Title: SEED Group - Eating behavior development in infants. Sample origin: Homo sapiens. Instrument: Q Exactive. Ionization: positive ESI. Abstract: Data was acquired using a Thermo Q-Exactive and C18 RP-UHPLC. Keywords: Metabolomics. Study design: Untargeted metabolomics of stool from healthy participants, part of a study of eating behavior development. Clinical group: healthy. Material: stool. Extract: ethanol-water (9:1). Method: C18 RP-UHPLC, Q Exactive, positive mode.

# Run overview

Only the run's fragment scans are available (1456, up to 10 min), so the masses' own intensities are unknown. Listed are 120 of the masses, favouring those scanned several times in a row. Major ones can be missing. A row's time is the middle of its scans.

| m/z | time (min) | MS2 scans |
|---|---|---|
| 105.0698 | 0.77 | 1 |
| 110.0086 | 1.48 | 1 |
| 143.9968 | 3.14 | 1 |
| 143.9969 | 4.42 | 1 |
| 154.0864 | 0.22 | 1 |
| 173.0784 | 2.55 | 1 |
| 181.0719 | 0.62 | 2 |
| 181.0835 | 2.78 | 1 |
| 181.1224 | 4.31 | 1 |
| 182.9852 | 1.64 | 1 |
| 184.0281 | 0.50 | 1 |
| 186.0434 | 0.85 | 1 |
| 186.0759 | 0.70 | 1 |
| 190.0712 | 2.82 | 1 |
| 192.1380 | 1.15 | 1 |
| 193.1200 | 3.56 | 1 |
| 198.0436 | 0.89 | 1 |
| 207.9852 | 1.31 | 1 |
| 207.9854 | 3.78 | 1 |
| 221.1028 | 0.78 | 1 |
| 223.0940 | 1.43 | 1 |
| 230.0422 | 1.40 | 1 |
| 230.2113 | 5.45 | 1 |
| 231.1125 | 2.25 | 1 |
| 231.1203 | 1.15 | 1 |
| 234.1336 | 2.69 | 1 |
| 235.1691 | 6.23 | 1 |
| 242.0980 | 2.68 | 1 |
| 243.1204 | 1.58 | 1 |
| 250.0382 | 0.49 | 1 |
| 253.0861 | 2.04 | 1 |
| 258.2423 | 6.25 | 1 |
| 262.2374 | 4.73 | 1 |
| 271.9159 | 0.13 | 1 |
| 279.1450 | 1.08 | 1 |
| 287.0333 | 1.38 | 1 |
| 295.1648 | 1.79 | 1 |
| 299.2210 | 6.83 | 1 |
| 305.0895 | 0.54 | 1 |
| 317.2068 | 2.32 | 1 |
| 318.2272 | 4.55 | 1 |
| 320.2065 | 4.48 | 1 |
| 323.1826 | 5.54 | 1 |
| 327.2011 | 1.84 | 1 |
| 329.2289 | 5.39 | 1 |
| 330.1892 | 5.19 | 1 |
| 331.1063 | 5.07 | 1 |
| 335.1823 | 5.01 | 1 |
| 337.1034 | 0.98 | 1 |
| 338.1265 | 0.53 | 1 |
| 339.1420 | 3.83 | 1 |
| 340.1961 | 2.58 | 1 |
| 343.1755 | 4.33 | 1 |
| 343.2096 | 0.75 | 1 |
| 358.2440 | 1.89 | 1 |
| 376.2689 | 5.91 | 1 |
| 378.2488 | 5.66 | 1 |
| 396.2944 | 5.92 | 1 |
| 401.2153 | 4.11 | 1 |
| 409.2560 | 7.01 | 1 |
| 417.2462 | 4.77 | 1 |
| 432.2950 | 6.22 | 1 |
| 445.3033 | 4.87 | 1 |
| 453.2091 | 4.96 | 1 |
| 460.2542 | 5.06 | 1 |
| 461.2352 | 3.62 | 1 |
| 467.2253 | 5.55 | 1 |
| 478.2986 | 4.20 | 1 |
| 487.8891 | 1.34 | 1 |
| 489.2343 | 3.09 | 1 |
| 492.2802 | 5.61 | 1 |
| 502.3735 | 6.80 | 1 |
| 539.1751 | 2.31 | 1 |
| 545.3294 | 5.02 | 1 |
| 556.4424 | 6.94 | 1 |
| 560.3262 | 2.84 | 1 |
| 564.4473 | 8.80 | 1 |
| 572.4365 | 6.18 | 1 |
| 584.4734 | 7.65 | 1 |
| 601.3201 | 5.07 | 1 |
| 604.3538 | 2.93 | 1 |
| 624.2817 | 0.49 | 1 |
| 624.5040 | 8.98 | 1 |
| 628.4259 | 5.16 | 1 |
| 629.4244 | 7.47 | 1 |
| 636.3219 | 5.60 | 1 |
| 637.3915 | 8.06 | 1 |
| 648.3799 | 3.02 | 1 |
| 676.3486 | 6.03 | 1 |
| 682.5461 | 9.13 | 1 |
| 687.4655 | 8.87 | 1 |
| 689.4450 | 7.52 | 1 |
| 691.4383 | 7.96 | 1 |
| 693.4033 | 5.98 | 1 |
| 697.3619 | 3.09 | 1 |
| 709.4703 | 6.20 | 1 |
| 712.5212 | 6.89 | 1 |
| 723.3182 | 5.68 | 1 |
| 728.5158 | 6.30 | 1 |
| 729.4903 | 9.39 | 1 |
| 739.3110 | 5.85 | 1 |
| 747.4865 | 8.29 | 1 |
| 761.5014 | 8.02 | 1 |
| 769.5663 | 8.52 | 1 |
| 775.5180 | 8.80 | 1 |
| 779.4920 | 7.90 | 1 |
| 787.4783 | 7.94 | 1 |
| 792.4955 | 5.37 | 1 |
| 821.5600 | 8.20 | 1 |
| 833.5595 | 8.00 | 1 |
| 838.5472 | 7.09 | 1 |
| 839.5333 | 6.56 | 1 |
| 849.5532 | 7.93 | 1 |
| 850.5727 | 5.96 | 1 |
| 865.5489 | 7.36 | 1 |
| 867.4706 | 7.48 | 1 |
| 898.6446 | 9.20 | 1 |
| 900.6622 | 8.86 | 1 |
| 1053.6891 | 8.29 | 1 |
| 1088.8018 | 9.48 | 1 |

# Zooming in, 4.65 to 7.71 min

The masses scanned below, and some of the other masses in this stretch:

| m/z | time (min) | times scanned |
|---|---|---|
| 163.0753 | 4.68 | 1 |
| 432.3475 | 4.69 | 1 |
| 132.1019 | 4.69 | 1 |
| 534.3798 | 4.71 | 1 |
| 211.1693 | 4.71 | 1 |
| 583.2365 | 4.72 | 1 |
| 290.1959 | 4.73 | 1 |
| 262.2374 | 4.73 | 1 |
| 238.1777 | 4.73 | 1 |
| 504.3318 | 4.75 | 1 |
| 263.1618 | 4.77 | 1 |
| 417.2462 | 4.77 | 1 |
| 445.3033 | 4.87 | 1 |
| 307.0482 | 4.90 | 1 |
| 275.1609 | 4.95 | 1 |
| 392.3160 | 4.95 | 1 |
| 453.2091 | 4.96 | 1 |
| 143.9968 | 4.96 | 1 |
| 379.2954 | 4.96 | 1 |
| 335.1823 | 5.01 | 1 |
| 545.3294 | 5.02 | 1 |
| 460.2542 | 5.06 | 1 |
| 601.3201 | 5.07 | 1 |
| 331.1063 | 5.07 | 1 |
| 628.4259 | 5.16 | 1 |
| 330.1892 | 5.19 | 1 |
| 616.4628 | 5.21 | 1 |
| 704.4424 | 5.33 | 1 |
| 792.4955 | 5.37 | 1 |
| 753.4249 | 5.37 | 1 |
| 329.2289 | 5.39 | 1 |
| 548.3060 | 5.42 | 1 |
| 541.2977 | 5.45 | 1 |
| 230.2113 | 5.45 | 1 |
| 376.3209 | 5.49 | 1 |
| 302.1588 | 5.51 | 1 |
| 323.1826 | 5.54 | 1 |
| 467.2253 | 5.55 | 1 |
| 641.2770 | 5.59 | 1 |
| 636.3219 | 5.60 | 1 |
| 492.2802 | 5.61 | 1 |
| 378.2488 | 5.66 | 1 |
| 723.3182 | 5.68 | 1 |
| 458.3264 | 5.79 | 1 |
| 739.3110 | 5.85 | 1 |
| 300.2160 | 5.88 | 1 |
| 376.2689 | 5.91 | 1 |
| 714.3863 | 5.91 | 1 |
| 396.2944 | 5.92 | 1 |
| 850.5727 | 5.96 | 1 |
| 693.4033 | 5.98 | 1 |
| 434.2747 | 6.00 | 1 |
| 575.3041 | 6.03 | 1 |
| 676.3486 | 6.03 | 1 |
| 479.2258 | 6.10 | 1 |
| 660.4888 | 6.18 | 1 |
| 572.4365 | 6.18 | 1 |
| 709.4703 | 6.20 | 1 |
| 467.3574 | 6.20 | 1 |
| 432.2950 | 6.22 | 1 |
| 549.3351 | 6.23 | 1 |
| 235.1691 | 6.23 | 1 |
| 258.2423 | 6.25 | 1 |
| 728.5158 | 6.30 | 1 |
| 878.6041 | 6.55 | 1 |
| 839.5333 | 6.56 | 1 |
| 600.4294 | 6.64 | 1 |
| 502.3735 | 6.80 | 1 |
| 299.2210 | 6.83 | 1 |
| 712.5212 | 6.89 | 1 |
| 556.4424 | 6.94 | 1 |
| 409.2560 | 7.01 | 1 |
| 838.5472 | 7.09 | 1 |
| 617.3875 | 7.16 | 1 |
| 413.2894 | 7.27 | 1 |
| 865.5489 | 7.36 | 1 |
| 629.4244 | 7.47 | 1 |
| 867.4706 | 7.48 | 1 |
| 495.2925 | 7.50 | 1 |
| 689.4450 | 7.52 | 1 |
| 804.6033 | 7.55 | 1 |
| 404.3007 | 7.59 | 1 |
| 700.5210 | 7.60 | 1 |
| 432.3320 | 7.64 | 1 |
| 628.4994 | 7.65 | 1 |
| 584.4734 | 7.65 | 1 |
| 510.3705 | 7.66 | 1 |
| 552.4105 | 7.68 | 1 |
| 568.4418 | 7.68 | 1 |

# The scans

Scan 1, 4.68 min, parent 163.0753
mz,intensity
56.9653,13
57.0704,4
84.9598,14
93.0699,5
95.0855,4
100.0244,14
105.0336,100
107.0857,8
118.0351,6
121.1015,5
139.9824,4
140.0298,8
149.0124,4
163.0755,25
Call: Likely formula C10H10O2 ([M+H]+, ion C10H11O2+).
Chance of each structure: Benzoylacetone, CC(=O)CC(=O)c1ccccc1 as [M+H]+: 0.17; Allyl benzoate, C=CCOC(=O)c1ccccc1 as [M+H]+: 0.05; CC(C)C(=O)c1ccc(O)c(O)c1 as [M+H-H2O]+: 0.03; something else: 0.75
Annotated peaks: 93.0699: C7H9+ (loss of C3H2O2); 105.0336: C7H5O+ (loss of C3H6O); 107.0857: C8H11+ (loss of C2O2); 163.0755: C10H11O2+ precursor

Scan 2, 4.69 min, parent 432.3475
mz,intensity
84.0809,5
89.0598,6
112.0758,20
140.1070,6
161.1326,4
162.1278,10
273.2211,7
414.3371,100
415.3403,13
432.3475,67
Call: [M+H]+ of C27H45NO3; a weak lead is CC1CNC2C(C)C3C(CC4C5CCC6CC(O)CCC6(C)C5CCC43C)OC2(O)C1 or something close to it. Class: Steroids and steroid derivatives.
Chance of each structure for C27H45NO3 [M+H]+: CC1CNC2C(C)C3C(CC4C5CCC6CC(O)CCC6(C)C5CCC43C)OC2(O)C1: 0.35; CC1CNC2(CC1O)OC1CC3C4CCC5CC(O)CCC5(C)C4CCC3(C)C1C2C: 0.06; Peimine, CC1CCC2N(C1)CC1C3CC4C(CC(O)C5CC(O)CCC54C)C3CCC1C2(C)O: 0.03; something else: 0.56
Annotated peaks: 84.0809: C5H10N+; 112.0758: C6H10NO+; 140.1070: C8H14NO+; 161.1326: C12H17+; 162.1278: C11H16N+; 273.2211: C19H29O+ (loss of C8H17NO2); 414.3371: C27H44NO2+ (loss of H2O); 432.3475: C27H46NO3+ precursor

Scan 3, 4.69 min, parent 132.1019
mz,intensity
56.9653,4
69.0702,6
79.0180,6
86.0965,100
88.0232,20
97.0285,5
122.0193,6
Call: [M+H]+ of C6H13NO2; a weak lead is Leucine, CC(C)CC(N)C(=O)O or something close to it.
Annotated peaks: 69.0702: C5H9+ (loss of CH5NO2); 86.0965: C5H12N+ (loss of CH2O2)

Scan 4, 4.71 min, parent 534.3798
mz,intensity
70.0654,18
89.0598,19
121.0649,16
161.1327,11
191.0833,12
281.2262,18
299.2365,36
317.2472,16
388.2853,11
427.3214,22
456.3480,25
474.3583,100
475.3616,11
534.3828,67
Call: Formula candidates: C31H52NO6+, score 0.66. Assuming C31H52NO6+: assigned product ions: 474.3583 C29H48NO4+, 456.3480 C29H46NO3+, 427.3214 C28H43O3+, 388.2853 C24H38NO3+, 317.2472 C21H33O2+, 299.2365 C21H31O+, 281.2262 C21H29+, 161.1327 C12H17+, 121.0649 C8H9O+, 70.0654 C4H8N+. Mass differences fit C2H4O2 to 474.3583.

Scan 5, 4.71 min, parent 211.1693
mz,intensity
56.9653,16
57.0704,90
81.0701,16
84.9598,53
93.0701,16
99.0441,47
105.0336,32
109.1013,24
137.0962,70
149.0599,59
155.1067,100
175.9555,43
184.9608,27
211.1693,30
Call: Mass differences fit C4H8 to 155.1067. Low-mass fragments fit 155.1067 C9H15O2+, 137.0962 C9H13O+, 109.1013 C8H13+, 99.0441 C5H7O2+, 93.0701 C7H9+, 81.0701 C6H9+, 57.0704 C4H9+.

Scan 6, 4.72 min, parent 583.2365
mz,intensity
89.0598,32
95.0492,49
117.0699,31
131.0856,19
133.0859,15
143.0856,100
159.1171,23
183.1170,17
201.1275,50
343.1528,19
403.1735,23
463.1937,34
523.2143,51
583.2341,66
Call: Ion formula probably C26H40NaO13+.
Annotated peaks: 89.0598: C4H9O2+; 95.0492: C6H7O+; 117.0699: C9H9+; 131.0856: C10H11+; 143.0856: C11H11+; 159.1171: C12H15+; 183.1170: C14H15+; 201.1275: C14H17O+; 343.1528: C18H24NaO5+; 403.1735: C20H28NaO7+ (loss of C6H12O6); 463.1937: C22H32NaO9+ (loss of C4H8O4); 523.2143: C24H36NaO11+ (loss of C2H4O2); 583.2341: C26H40NaO13+ precursor

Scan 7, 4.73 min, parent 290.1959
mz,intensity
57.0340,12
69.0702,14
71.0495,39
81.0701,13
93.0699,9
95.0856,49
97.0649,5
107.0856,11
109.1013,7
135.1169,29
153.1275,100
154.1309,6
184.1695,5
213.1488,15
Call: Likely formula C14H24O5 ([M+NH4]+, ion C14H28NO5+).
Annotated peaks: 57.0340: C3H5O+; 69.0702: C5H9+; 71.0495: C4H7O+; 81.0701: C6H9+; 93.0699: C7H9+; 95.0856: C7H11+ (loss of C7H17NO5); 97.0649: C6H9O+ (loss of C8H19NO4); 107.0856: C8H11+; 109.1013: C8H13+ (loss of C6H15NO5); 135.1169: C10H15+; 153.1275: C10H17O+ (loss of C4H11NO4); 184.1695: C11H22NO+ (loss of C3H6O4); 213.1488: C12H21O3+ (loss of C2H7NO2)

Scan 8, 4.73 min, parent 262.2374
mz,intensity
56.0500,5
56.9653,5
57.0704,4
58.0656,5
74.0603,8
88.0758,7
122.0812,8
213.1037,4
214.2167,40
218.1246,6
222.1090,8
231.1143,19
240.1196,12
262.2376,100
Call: Ion formula probably C14H32NO3+.
Chance of each structure for C14H32NO3 [M]+: CCCCCCCCCC[N+](O)(CCO)CCO (in silico): 0.10; CCCCCCCCCC[N+](CO)(CO)CCO (in silico): 0.04; something else: 0.86
Annotated peaks: 56.0500: C3H6N+; 57.0704: C4H9+; 58.0656: C3H8N+; 74.0603: C3H8NO+ (loss of C11H24O2); 88.0758: C4H10NO+ (loss of C10H22O2); 122.0812: C4H12NO3+ (loss of C10H20); 214.2167: C13H28NO+ (loss of CH4O2); 262.2376: C14H32NO3+ precursor

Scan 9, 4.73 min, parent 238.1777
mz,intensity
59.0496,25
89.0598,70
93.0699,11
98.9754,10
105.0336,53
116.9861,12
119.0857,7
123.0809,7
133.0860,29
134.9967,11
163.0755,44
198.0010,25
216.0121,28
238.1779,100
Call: Ion formula probably C12H25NNaO2+. This ion alone may not settle the call.

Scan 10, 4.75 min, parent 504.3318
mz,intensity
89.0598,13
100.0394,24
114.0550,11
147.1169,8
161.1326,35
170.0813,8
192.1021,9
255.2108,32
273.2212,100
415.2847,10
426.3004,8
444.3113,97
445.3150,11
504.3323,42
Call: The ion is C29H46NO6+.
Annotated peaks: 100.0394: C4H6NO2+; 114.0550: C5H8NO2+; 147.1169: C11H15+; 161.1326: C12H17+; 170.0813: C8H12NO3+; 192.1021: C11H14NO2+; 255.2108: C19H27+; 273.2212: C19H29O+; 415.2847: C26H39O4+ (loss of C3H7NO2); 426.3004: C27H40NO3+ (loss of C2H6O3); 444.3113: C27H42NO4+ (loss of C2H4O2); 504.3323: C29H46NO6+ precursor

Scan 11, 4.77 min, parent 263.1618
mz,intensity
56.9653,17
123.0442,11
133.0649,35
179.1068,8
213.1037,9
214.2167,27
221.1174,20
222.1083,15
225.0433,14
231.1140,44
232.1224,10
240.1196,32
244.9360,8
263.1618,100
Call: Ion formula probably C14H24NaO3+. This ion alone may not settle the call.

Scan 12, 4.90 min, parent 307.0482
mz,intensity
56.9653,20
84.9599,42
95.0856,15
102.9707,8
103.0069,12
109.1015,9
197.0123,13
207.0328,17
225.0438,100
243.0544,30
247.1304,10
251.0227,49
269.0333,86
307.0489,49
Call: Reads as metal adduct ion.

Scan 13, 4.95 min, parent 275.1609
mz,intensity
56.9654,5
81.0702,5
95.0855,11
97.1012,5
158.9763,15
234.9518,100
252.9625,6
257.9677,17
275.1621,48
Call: Ion formula probably C15H24NaO3+. This ion alone may not settle the call. Some main peaks are unassigned, so the spectrum may be mixed.

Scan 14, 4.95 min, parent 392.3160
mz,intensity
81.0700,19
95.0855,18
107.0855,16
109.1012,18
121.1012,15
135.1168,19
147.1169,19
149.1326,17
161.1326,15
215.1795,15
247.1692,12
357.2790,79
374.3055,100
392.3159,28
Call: The ion is C24H42NO3+. Class: Steroids and steroid derivatives.
Annotated peaks: 81.0700: C6H9+; 95.0855: C7H11+; 107.0855: C8H11+; 109.1012: C8H13+; 121.1012: C9H13+; 135.1168: C10H15+; 147.1169: C11H15+; 149.1326: C11H17+; 161.1326: C12H17+; 215.1795: C16H23+ (loss of C8H19NO3); 247.1692: C16H23O2+ (loss of C8H19NO); 357.2790: C24H37O2+ (loss of H2O + NH3); 374.3055: C24H40NO2+ (loss of H2O); 392.3159: C24H42NO3+ precursor

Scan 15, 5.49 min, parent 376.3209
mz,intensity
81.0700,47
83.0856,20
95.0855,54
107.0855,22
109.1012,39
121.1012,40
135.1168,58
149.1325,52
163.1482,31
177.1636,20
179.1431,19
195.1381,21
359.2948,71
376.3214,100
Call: The ion is C24H42NO2+. Class: Steroids and steroid derivatives.
Annotated peaks: 81.0700: C6H9+; 83.0856: C6H11+; 95.0855: C7H11+; 107.0855: C8H11+; 109.1012: C8H13+; 121.1012: C9H13+; 135.1168: C10H15+; 149.1325: C11H17+; 163.1482: C12H19+; 177.1636: C13H21+ (loss of C11H21NO2); 179.1431: C12H19O+ (loss of C12H23NO); 195.1381: C12H19O2+ (loss of C12H23N); 359.2948: C24H39O2+ (loss of NH3); 376.3214: C24H42NO2+ precursor

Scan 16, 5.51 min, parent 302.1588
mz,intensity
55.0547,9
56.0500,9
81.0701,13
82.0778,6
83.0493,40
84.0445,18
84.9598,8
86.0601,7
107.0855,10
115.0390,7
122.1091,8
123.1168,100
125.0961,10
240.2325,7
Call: The ion is C14H24NO6+.
Annotated peaks: 55.0547: C4H7+; 56.0500: C3H6N+; 81.0701: C6H9+; 83.0493: C5H7O+; 84.0445: C4H6NO+; 86.0601: C4H8NO+; 107.0855: C8H11+ (loss of C6H13NO6); 115.0390: C5H7O3+ (loss of C9H17NO3); 123.1168: C9H15+ (loss of C5H9NO6); 125.0961: C8H13O+ (loss of C6H11NO5)

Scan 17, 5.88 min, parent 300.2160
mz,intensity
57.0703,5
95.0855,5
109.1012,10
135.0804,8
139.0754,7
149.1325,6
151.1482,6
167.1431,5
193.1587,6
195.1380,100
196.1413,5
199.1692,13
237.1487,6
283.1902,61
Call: Likely formula C16H26O4 ([M+NH4]+, ion C16H30NO4+).
Annotated peaks: 57.0703: C4H9+; 95.0855: C7H11+; 109.1012: C8H13+ (loss of C8H17NO4); 135.0804: C9H11O+; 139.0754: C8H11O2+ (loss of C8H19NO2); 149.1325: C11H17+ (loss of C5H13NO4); 151.1482: C11H19+ (loss of C5H11NO4); 167.1431: C11H19O+ (loss of C5H11NO3); 193.1587: C13H21O+ (loss of C3H9NO3); 195.1380: C12H19O2+ (loss of C4H11NO2); 199.1692: C12H23O2+ (loss of C4H7NO2); 237.1487: C14H21O3+; 283.1902: C16H27O4+ (loss of NH3)

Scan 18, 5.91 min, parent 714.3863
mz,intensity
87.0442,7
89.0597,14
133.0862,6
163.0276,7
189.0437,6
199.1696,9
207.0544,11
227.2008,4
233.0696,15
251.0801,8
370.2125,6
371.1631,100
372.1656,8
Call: Low-mass fragments fit 89.0597 C4H9O2+, 87.0442 C4H7O2+.

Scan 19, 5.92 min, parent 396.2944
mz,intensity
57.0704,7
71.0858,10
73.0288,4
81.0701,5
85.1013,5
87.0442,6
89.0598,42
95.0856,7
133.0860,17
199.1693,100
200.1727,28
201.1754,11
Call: Formula candidates: C19H42NO7+, score 0.15. Low-mass fragments fit 95.0856 C7H11+, 89.0598 C4H9O2+, 87.0442 C4H7O2+, 85.1013 C6H13+, 81.0701 C6H9+, 71.0858 C5H11+, 57.0704 C4H9+.

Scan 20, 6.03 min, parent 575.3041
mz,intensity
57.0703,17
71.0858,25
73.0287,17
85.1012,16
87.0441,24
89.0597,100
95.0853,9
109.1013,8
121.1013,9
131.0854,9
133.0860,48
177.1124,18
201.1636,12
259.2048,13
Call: Formula candidates: C32H47O7S+, score 0.70; C28H47O12+, score 0.13; C26H48NaO12+, score 0.10. The first would be C32H46O7S as [M+H]+. Assuming C32H47O7S+: fragments: 259.2048 C18H27O+, 201.1636 C15H21+, 131.0854 C10H11+, 121.1013 C9H13+, 109.1013 C8H13+, 95.0853 C7H11+, 87.0441 C4H7O2+, 85.1012 C6H13+, 73.0287 C3H5O2+, 71.0858 C5H11+, 57.0703 C4H9+.

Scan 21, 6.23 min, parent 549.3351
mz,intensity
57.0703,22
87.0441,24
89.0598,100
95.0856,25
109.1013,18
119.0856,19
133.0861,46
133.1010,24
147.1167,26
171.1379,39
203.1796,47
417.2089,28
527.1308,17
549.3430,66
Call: Low-mass fragments fit 171.1379 C10H19O2+, 147.1167 C11H15+, 119.0856 C9H11+, 109.1013 C8H13+, 95.0856 C7H11+, 89.0598 C4H9O2+, 87.0441 C4H7O2+, 57.0703 C4H9+.

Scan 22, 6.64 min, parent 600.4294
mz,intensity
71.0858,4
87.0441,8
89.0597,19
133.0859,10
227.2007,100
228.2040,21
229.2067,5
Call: Likely formula C29H58O11 ([M+NH4]+, ion C29H62NO11+).
Chance of each structure for C29H58O11 [M+NH4]+: CCCCCCCCCCCC(=O)OCCOCCOCCOCCOCC(O)COCCOCCOCCO (in silico): 0.05; CCCCCCCCCCCC(=O)OCCOCC(O)COCCOCCOCCOCCOCCOCCO (in silico): 0.04; CCCCCCCCCCCC(=O)OCCOCCOCCOCCOCCOCCOCCOCC(O)CO (in silico): 0.03; CCCCCCCCCCCC(=O)OCCOCCOCCOCC(O)COCCOCCOCCOCCO (in silico): 0.03; something else: 0.85
Annotated peaks: 71.0858: C5H11+; 87.0441: C4H7O2+; 89.0597: C4H9O2+; 227.2007: C14H27O2+

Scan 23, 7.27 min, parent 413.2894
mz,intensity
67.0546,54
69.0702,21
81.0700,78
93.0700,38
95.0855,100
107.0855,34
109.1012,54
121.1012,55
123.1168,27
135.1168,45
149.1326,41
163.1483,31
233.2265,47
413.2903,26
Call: Ion formula probably C23H41O6+.
Chance of each structure for C23H40O6 [M+H]+: 2,4-diacetyloxyheptadec-16-enyl acetate, C=CCCCCCCCCCCCC(CC(COC(C)=O)OC(C)=O)OC(C)=O: 0.22; something else: 0.78
Annotated peaks: 67.0546: C5H7+; 69.0702: C5H9+; 81.0700: C6H9+; 93.0700: C7H9+; 95.0855: C7H11+; 107.0855: C8H11+; 109.1012: C8H13+; 121.1012: C9H13+; 123.1168: C9H15+; 135.1168: C10H15+; 149.1326: C11H17+; 163.1483: C12H19+; 233.2265: C17H29+ (loss of C6H12O6); 413.2903: C23H41O6+ precursor

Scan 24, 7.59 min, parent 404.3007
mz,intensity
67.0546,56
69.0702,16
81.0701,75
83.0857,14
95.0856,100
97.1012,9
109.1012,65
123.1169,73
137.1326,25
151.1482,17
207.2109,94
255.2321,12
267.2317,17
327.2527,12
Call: Likely formula C21H38O6 ([M+NH4]+, ion C21H42NO6+).
Annotated peaks: 67.0546: C5H7+; 69.0702: C5H9+; 81.0701: C6H9+; 83.0857: C6H11+; 95.0856: C7H11+; 97.1012: C7H13+; 109.1012: C8H13+; 123.1169: C9H15+; 137.1326: C10H17+; 151.1482: C11H19+; 207.2109: C15H27+ (loss of C6H15NO6); 255.2321: C16H31O2+ (loss of C5H11NO4); 267.2317: C17H31O2+ (loss of C4H11NO4); 327.2527: C19H35O4+ (loss of C2H7NO2)

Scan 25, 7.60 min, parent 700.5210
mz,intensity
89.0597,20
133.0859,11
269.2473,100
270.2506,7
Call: Likely formula C35H70O12 ([M+NH4]+, ion C35H74NO12+). Class: Fatty Acyls.
Chance of each structure for C35H70O12 [M+NH4]+: CCCCCCCCCCCCCCC(=O)OCCOCCOCCOCCOCCOCCOCCOCCOCCOCCO (in silico): 0.16; CC(C)CCCCCCCCCCCC(=O)OCCOCCOCCOCCOCCOCCOCCOCCOCCOCCO (in silico): 0.03; something else: 0.81
Annotated peaks: 89.0597: C4H9O2+; 269.2473: C17H33O2+

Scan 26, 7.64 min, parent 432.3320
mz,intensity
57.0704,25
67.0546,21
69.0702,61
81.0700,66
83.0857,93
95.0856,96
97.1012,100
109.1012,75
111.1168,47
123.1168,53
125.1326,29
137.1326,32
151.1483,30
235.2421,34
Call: Likely formula C23H42O6 ([M+NH4]+, ion C23H46NO6+).
Annotated peaks: 57.0704: C4H9+; 67.0546: C5H7+; 69.0702: C5H9+; 81.0700: C6H9+; 83.0857: C6H11+; 95.0856: C7H11+; 97.1012: C7H13+; 109.1012: C8H13+; 111.1168: C8H15+; 123.1168: C9H15+; 125.1326: C9H17+; 137.1326: C10H17+; 151.1483: C11H19+; 235.2421: C17H31+ (loss of C6H15NO6)

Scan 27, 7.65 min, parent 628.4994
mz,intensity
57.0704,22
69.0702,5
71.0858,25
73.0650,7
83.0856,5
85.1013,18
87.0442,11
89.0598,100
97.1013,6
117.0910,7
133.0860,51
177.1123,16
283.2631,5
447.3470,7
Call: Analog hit: Polidocanol | CCCCCCCCCCCCOCCOCCOCCOCCOCCOCCOCCOCCOCCO | [M+NH4]+ | delta +28.0313 | +C2H4. Likely C32H66O10, observed as [M+NH4]+. Likely change: C2H4 more (chain two carbons longer, or two methyls). The scaffold is a hypothesis.
Annotated peaks: 57.0704: C4H9+; 69.0702: C5H9+; 71.0858: C5H11+; 73.0650: C4H9O+; 83.0856: C6H11+; 85.1013: C6H13+; 87.0442: C4H7O2+; 89.0598: C4H9O2+; 97.1013: C7H13+; 117.0910: C6H13O2+; 177.1123: C8H17O4+

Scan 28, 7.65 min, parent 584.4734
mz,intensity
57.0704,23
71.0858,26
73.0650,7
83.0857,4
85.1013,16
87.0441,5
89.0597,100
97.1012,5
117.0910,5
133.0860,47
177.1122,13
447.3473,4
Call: Level 3: related to the [M+NH4]+ ion of Polidocanol, CCCCCCCCCCCCOCCOCCOCCOCCOCCOCCOCCOCCOCCO, with -O (-15.9949 Da). Formula C30H62O9, [M+NH4]+. Most simply one oxygen fewer (a deoxy form), position undetermined. The scaffold is a hypothesis.
Annotated peaks: 57.0704: C4H9+; 71.0858: C5H11+; 73.0650: C4H9O+; 83.0857: C6H11+; 85.1013: C6H13+; 87.0441: C4H7O2+; 89.0597: C4H9O2+; 97.1012: C7H13+; 117.0910: C6H13O2+; 177.1122: C8H17O4+

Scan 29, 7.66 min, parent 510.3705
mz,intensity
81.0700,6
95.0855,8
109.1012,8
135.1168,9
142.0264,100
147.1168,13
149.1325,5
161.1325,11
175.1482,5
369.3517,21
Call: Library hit: CC(C)CCCC(C)C1CCC2C3CC=C4CC(OP(=O)(O)OCCN)CCC4(C)C3CCC12C; C29H52NO4P; [M+H]+.
Annotated peaks: 81.0700: C6H9+; 95.0855: C7H11+; 109.1012: C8H13+; 135.1168: C10H15+; 142.0264: C2H9NO4P+; 147.1168: C11H15+; 149.1325: C11H17+; 161.1325: C12H17+; 175.1482: C13H19+; 369.3517: C27H45+ (loss of C2H8NO4P)

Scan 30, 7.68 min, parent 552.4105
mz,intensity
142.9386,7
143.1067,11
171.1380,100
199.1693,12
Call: Likely formula C28H54O9 ([M+NH4]+, ion C28H58NO9+).
Chance of each structure for C28H54O9 [M+NH4]+: CCCCCCCC(=O)OCCOCCOCCOCCOCCOCCOC(=O)CCCCCCC: 0.42; CCCCCCCCCC(=O)OCCOCCOCCOCCOCCOCCOC(=O)CCCCC: 0.30; CCCCCCCC(=O)OCCOCCOCCOCCOCCOCCOC(=O)C(CC)CCCC: 0.05; something else: 0.23
Annotated peaks: 143.1067: C8H15O2+; 171.1380: C10H19O2+; 199.1693: C12H23O2+

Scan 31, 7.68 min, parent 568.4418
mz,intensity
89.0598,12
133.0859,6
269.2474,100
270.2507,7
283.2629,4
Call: Likely formula C29H58O9 ([M+NH4]+, ion C29H62NO9+).
Chance of each structure for C29H58O9 [M+NH4]+: CCCCCCCCCCCCCCC(=O)OCCOCCOCCOCCOCCOCCOCCO (in silico): 0.16; something else: 0.84
Annotated peaks: 89.0598: C4H9O2+; 269.2474: C17H33O2+; 283.2629: C18H35O2+

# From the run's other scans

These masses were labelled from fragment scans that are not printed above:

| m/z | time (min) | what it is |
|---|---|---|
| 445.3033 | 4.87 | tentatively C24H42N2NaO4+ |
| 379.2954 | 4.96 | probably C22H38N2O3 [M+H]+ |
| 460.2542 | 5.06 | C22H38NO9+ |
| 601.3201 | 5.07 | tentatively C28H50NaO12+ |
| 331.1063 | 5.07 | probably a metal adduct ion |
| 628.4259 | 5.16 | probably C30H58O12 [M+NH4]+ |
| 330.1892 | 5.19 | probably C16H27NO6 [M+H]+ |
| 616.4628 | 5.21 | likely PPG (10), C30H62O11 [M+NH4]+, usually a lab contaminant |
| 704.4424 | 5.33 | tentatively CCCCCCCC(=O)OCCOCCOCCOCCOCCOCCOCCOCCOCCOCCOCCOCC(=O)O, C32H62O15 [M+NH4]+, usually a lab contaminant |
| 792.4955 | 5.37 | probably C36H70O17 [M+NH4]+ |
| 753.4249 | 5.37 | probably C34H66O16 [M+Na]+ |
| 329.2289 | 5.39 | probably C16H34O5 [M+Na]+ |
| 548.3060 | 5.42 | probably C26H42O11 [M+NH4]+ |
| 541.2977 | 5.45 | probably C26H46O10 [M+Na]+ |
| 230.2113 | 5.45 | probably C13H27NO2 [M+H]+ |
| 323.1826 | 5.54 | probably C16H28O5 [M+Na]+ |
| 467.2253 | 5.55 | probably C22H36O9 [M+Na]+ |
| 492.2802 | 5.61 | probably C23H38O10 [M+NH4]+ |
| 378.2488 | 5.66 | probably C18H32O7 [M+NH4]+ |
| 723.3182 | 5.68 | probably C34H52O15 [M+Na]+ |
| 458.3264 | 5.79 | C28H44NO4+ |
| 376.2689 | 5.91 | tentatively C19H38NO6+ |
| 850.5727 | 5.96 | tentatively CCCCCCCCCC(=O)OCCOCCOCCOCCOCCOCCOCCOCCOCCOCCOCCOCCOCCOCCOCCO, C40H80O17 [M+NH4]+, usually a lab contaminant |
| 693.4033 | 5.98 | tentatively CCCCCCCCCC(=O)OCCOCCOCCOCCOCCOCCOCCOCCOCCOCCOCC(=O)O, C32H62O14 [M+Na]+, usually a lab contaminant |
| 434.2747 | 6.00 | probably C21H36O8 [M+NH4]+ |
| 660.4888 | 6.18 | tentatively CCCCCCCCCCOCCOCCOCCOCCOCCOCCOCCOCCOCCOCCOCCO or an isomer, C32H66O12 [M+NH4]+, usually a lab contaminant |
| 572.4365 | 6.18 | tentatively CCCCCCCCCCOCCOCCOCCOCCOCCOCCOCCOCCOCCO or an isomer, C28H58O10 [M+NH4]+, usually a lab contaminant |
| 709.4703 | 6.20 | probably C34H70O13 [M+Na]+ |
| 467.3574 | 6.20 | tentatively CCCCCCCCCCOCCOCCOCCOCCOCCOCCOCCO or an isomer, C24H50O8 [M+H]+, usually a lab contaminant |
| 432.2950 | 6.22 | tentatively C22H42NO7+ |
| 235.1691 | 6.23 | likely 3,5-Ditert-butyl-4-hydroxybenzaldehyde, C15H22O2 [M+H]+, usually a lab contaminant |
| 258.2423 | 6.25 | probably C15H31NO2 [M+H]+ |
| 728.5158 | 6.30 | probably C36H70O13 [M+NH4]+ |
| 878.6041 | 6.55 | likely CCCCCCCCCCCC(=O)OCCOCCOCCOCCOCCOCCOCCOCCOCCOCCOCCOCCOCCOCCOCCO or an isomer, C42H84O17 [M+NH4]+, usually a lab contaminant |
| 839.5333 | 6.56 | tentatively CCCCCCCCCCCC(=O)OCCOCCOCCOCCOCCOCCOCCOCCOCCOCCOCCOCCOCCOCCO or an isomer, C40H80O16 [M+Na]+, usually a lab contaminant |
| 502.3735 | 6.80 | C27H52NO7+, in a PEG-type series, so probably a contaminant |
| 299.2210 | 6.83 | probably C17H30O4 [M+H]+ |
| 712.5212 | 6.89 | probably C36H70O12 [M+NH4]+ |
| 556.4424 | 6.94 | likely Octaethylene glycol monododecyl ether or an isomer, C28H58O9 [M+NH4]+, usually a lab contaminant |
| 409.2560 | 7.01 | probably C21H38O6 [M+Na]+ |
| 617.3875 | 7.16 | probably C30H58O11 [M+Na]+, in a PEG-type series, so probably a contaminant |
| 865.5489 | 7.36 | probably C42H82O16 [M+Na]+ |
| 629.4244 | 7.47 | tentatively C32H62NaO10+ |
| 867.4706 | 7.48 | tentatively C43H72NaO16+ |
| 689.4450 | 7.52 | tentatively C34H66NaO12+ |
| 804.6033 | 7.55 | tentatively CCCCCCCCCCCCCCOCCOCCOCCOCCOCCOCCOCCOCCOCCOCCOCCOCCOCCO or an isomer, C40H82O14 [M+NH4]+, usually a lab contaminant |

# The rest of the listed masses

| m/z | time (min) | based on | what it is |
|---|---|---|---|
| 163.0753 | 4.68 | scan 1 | probably C10H10O2 [M+H]+ |
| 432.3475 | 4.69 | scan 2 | tentatively CC1CNC2C(C)C3C(CC4C5CCC6CC(O)CCC6(C)C5CCC43C)OC2(O)C1 or an isomer, C27H45NO3 [M+H]+ |
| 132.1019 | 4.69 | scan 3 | tentatively Leucine or an isomer, C6H13NO2 [M+H]+ |
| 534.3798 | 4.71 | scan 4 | unlabelled |
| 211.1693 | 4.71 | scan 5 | unlabelled |
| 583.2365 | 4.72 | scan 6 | tentatively C26H40NaO13+ |
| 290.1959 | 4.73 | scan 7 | probably C14H24O5 [M+NH4]+ |
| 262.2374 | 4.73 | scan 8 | tentatively C14H32NO3+ |
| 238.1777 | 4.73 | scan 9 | tentatively C12H25NNaO2+ |
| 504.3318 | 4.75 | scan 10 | C29H46NO6+ |
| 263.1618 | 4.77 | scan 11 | tentatively C14H24NaO3+ |
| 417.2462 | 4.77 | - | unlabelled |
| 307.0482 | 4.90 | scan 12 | probably a metal adduct ion |
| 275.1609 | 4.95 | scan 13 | tentatively C15H24NaO3+ (the spectrum may be mixed) |
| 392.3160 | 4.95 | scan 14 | C24H42NO3+ |
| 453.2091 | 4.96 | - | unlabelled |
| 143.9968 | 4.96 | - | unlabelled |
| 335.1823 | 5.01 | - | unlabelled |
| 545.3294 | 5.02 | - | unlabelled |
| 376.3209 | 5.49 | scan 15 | C24H42NO2+ |
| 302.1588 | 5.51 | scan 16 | C14H24NO6+ |
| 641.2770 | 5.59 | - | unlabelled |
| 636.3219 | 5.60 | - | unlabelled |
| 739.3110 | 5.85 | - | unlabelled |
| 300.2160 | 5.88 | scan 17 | probably C16H26O4 [M+NH4]+ |
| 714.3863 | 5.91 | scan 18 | unlabelled |
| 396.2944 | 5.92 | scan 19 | unlabelled |
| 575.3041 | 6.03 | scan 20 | unlabelled |
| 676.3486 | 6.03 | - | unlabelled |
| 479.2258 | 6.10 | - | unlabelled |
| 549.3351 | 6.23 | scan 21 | unlabelled |
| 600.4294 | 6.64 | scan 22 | probably C29H58O11 [M+NH4]+ |
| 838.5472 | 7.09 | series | probably a PEG-type polymer or detergent, one of a series with steps of C2H4O |
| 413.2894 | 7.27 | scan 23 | tentatively C23H41O6+ |
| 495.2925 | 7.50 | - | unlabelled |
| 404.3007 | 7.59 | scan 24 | probably C21H38O6 [M+NH4]+ |
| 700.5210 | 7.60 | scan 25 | probably C35H70O12 [M+NH4]+ |
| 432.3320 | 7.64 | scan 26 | probably C23H42O6 [M+NH4]+ |
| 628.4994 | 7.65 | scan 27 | probably C32H66O10 [M+NH4]+ |
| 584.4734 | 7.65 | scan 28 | probably C30H62O9 [M+NH4]+ |
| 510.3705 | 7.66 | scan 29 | putatively CC(C)CCCC(C)C1CCC2C3CC=C4CC(OP(=O)(O)OCCN)CCC4(C)C3CCC12C, C29H52NO4P [M+H]+ |
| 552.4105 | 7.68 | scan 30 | probably C28H54O9 [M+NH4]+ |
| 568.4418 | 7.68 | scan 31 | probably C29H58O9 [M+NH4]+ |